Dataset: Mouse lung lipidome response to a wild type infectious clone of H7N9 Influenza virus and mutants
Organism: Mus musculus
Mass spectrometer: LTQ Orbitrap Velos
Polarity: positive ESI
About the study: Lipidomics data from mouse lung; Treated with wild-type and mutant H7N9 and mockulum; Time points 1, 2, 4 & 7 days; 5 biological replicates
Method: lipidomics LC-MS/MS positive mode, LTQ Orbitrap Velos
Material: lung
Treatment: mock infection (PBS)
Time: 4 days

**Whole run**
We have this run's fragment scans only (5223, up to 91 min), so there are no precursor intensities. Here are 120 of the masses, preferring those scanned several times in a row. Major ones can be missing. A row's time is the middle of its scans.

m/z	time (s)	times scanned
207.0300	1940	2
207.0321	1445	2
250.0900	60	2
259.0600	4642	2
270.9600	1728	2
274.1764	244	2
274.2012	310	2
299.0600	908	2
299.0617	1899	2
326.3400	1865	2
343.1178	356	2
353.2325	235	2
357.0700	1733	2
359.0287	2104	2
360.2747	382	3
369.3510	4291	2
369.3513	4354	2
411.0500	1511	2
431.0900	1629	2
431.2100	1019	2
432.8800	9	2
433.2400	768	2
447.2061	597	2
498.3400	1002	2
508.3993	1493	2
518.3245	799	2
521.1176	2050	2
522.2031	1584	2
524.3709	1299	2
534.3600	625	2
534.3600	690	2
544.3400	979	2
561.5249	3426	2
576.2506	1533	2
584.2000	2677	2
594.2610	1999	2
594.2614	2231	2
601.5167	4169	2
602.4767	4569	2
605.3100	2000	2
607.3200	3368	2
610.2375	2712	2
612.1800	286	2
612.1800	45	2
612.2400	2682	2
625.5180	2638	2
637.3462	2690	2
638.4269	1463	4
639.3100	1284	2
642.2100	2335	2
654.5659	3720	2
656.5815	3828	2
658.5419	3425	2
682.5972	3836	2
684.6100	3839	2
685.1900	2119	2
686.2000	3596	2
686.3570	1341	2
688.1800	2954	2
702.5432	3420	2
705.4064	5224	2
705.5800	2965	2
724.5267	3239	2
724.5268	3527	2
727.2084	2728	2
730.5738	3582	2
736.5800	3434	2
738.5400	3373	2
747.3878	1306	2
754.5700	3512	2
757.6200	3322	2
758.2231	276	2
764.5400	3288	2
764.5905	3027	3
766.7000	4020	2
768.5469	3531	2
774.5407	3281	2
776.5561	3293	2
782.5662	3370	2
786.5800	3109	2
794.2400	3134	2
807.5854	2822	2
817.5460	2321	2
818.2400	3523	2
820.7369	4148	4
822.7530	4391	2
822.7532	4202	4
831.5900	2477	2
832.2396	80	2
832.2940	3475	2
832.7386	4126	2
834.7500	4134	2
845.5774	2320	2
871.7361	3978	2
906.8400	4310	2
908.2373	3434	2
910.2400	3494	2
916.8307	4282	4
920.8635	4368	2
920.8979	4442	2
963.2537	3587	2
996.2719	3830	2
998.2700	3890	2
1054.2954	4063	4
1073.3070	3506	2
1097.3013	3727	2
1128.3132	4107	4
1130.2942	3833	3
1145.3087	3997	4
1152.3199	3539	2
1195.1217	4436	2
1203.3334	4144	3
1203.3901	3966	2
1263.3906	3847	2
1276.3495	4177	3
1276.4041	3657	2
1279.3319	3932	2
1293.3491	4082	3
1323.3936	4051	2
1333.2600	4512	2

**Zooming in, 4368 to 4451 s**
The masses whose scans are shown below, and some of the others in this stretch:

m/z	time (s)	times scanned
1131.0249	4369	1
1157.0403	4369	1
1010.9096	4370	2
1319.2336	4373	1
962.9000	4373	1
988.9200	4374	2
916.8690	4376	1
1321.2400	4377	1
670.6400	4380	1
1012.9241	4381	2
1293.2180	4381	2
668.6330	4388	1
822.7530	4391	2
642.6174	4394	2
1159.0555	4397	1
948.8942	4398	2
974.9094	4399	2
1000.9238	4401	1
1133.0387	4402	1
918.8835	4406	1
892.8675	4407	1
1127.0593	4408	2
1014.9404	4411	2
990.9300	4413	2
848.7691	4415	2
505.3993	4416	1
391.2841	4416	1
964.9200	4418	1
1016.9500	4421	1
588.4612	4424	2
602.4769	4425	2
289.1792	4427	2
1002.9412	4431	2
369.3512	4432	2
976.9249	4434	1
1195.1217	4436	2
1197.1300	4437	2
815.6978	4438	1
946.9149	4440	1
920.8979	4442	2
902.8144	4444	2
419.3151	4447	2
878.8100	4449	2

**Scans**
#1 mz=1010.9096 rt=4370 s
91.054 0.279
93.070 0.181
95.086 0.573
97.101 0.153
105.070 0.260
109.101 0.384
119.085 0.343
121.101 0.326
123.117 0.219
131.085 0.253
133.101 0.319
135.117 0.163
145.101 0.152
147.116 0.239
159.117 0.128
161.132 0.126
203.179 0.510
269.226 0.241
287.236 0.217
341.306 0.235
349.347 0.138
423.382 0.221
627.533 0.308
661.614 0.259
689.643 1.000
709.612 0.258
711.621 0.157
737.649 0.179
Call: [M+NH4]+ of TG 62:5, C65H116O6 (rule-based lipid annotation). Sum composition; the individual chains are not resolved.
Peaks:
  91.054 C7H7+
  93.070 C7H9+
  95.086 C7H11+
  97.101 C7H13+
  105.070 C8H9+
  109.101 C8H13+
  119.085 C9H11+
  121.101 C9H13+
  123.117 C9H15+
  131.085 C10H11+
  133.101 C10H13+
  135.117 C10H15+
  145.101 C11H13+
  147.116 C11H15+
  159.117 C12H15+
  203.179 C15H23+
  269.226 C20H29+
  287.236 C20H31O+
  341.306 C21H41O3+
  349.347 C24H45O+
  423.382 C27H51O3+
  627.533 C41H71O4+
  661.614 C43H81O4+
  689.643 C45H85O4+
  709.612 C47H81O4+

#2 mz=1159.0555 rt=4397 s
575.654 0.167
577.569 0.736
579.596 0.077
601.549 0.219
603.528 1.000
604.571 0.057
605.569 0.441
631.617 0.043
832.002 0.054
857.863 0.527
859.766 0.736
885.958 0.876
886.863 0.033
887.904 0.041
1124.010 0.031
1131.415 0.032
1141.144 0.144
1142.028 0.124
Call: Tentative composition C73H140NO8+.

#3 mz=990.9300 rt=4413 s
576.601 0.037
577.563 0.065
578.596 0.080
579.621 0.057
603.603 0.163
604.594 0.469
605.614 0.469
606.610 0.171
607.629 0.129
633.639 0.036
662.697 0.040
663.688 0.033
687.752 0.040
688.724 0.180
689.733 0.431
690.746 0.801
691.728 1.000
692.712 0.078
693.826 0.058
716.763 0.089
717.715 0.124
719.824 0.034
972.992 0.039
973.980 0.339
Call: Tentative composition C63H122NO6+. The selected precursor is its M+2 isotope peak.

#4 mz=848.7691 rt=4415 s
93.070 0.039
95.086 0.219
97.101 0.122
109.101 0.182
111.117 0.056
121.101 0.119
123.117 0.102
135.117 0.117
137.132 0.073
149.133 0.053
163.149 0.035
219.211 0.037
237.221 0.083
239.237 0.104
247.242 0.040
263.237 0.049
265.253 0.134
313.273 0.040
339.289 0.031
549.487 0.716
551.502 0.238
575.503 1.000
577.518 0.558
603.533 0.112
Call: triacylglycerol; TG 50:2; C53H98O6; [M+NH4]+.
Peaks:
  95.086 C7H11+
  97.101 C7H13+
  109.101 C8H13+
  111.117 C8H15+
  121.101 C9H13+
  123.117 C9H15+
  135.117 C10H15+
  137.132 C10H17+
  149.133 C11H17+
  237.221 C16H29O+
  239.237 C16H31O+
  263.237 C18H31O+
  265.253 C18H33O+
  313.273 C19H37O3+
  549.487 C35H65O4+
  551.502 C35H67O4+
  575.503 C37H67O4+
  577.518 C37H69O4+
  603.533 C39H71O4+

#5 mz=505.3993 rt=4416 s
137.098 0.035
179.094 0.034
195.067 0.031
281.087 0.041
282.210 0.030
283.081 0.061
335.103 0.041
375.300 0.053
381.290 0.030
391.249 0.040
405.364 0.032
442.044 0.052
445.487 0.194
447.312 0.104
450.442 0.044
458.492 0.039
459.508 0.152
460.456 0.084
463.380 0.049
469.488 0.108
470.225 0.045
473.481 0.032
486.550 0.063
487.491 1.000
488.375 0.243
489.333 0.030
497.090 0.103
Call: Tentative composition C30H53N2O4+. Much of the strong signal is not assigned to this ion.

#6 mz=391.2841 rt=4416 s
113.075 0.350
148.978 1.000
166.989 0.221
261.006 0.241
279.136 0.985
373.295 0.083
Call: Tentative composition C24H39O4+. A better scan would help confirm this. Much of the strong signal is not assigned to this ion.

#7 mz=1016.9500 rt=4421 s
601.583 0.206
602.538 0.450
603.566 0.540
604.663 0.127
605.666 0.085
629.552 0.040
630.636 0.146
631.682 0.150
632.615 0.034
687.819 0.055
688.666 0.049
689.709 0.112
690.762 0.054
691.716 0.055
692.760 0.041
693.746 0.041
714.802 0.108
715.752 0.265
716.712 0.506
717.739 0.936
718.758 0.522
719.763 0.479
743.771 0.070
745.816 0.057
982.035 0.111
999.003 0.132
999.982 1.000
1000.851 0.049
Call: Tentative composition C65H124NO6+. The selected precursor is its M+2 isotope peak.

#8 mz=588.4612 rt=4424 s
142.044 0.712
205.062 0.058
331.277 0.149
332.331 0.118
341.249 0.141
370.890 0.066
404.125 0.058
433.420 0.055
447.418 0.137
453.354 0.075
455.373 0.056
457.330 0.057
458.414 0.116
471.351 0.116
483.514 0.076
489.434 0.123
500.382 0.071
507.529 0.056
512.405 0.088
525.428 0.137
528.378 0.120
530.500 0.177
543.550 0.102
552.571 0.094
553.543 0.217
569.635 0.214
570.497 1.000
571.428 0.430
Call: Tentative composition C36H62NO5+. A better scan would help confirm this.

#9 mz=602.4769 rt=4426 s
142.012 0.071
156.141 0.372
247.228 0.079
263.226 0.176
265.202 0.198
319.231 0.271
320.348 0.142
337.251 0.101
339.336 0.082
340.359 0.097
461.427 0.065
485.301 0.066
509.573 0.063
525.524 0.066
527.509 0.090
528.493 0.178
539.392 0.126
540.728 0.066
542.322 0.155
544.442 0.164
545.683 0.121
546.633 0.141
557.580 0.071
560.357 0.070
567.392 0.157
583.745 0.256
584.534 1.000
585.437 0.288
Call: Tentative composition C37H64NO5+. A better scan would help confirm this.

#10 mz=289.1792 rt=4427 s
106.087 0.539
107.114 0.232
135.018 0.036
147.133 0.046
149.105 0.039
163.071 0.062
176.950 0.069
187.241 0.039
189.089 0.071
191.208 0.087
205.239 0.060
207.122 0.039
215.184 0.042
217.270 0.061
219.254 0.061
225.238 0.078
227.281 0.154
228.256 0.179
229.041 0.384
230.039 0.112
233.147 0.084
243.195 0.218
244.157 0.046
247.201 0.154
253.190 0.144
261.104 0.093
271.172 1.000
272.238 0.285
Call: Tentative composition C18H25O3+. Much of the strong signal is not assigned to this ion.

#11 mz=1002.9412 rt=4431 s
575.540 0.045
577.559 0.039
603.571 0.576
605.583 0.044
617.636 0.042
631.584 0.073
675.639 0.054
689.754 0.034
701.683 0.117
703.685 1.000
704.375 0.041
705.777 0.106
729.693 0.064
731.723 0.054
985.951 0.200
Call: Tentative composition C64H124NO6+.
Peaks:
  575.540 C38H71O3+
  603.571 C40H75O3+
  631.584 C38H79O6+
  701.683 C47H89O3+

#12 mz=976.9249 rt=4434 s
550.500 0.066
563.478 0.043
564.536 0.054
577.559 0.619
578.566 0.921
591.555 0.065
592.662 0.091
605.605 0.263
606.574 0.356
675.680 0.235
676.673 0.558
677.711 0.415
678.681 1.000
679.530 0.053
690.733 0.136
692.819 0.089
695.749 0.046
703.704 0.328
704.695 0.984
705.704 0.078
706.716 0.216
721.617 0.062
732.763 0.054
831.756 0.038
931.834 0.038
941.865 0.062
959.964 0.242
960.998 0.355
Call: Tentative composition C62H122NO6+.

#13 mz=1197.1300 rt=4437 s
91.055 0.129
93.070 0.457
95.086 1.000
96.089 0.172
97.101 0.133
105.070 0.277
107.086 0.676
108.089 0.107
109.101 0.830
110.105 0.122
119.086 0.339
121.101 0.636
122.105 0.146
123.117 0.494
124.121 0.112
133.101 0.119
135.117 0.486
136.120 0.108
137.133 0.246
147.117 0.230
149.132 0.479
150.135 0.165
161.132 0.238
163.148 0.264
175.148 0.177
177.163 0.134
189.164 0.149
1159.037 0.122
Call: Low-mass fragments fit 163.148 C12H19+, 161.132 C12H17+, 149.132 C11H17+, 147.117 C11H15+, 137.133 C10H17+, 135.117 C10H15+, 133.101 C10H13+, 123.117 C9H15+, 121.101 C9H13+, 119.086 C9H11+, 109.101 C8H13+, 107.086 C8H11+, 105.070 C8H9+, 97.101 C7H13+, 95.086 C7H11+, 93.070 C7H9+, 91.055 C7H7+.

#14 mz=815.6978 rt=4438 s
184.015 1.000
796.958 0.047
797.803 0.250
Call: Tentative composition C47H96N2O6P+.
Peaks:
  184.015 C7H7NO3P+

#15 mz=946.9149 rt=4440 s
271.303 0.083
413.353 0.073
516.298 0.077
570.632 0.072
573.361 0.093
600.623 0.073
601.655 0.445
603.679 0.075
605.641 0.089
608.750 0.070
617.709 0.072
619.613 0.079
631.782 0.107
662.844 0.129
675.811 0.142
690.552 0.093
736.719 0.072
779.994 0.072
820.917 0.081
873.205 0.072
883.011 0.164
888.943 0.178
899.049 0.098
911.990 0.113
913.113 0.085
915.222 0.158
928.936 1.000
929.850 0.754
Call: Tentative composition C61H120NO5+. A better scan would help confirm this.

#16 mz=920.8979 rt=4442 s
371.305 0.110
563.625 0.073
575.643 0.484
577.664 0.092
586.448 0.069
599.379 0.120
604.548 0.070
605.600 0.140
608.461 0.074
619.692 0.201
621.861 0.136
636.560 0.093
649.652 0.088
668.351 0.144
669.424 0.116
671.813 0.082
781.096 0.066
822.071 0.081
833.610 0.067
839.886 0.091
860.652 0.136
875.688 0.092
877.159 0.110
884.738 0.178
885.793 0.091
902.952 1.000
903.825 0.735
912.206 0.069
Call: Tentative composition C59H118NO5+. A better scan would help confirm this.

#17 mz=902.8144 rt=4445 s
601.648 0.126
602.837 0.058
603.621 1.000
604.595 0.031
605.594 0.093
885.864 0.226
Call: The ion is C57H108NO6+. A better scan would help confirm this.

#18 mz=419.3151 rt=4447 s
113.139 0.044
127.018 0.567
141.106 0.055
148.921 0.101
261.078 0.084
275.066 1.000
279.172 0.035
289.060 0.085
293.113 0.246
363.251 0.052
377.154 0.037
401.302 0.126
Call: The ion is C26H43O4+. A better scan would help confirm this. Much of the strong signal is not assigned to this ion.

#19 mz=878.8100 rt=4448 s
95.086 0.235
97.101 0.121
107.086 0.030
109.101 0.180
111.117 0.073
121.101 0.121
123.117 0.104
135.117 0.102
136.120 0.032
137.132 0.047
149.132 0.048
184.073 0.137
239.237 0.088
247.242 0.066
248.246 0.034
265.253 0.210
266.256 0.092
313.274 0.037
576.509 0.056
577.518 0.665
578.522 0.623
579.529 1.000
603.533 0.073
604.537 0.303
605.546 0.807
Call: The ion is C55H108NO6+.

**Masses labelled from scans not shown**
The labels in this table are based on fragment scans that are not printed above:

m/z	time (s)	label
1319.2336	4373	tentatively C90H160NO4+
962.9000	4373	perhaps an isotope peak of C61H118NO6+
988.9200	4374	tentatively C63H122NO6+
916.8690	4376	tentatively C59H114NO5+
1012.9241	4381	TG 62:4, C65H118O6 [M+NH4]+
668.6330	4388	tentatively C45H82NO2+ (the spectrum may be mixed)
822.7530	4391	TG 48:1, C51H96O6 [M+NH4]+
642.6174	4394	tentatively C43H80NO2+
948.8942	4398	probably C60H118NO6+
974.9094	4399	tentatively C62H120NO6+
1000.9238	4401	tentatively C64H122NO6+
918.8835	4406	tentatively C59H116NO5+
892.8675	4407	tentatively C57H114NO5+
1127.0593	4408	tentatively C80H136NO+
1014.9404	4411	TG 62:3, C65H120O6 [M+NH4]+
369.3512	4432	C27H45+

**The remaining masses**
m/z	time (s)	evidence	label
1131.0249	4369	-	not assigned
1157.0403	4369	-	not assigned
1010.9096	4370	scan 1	TG 62:5, C65H116O6 [M+NH4]+
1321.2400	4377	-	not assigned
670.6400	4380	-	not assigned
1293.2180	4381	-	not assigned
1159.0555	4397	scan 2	tentatively C73H140NO8+
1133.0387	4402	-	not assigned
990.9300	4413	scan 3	perhaps an isotope peak of C63H122NO6+
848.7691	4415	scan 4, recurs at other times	TG 50:2, C53H98O6 [M+NH4]+ (perhaps background, or a peak's tail)
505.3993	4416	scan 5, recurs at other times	tentatively C30H53N2O4+ (the spectrum may be mixed) (perhaps background, or a peak's tail)
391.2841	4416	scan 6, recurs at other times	tentatively C24H39O4+ (the spectrum may be mixed) (perhaps background, or a peak's tail)
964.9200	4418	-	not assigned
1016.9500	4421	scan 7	perhaps an isotope peak of C65H124NO6+
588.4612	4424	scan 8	tentatively C36H62NO5+
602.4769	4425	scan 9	tentatively C37H64NO5+
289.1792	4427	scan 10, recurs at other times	tentatively C18H25O3+ (the spectrum may be mixed) (perhaps background, or a peak's tail)
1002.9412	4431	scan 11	tentatively C64H124NO6+
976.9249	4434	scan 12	tentatively C62H122NO6+
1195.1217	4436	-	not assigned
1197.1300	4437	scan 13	not assigned
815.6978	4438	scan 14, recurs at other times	tentatively C47H96N2O6P+ (perhaps background, or a peak's tail)
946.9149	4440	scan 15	tentatively C61H120NO5+
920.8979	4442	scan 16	tentatively C59H118NO5+
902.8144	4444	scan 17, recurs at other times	probably C57H108NO6+ (perhaps background, or a peak's tail)
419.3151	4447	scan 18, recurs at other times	probably C26H43O4+ (the spectrum may be mixed) (perhaps background, or a peak's tail)
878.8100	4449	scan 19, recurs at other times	probably C55H108NO6+ (perhaps background, or a peak's tail)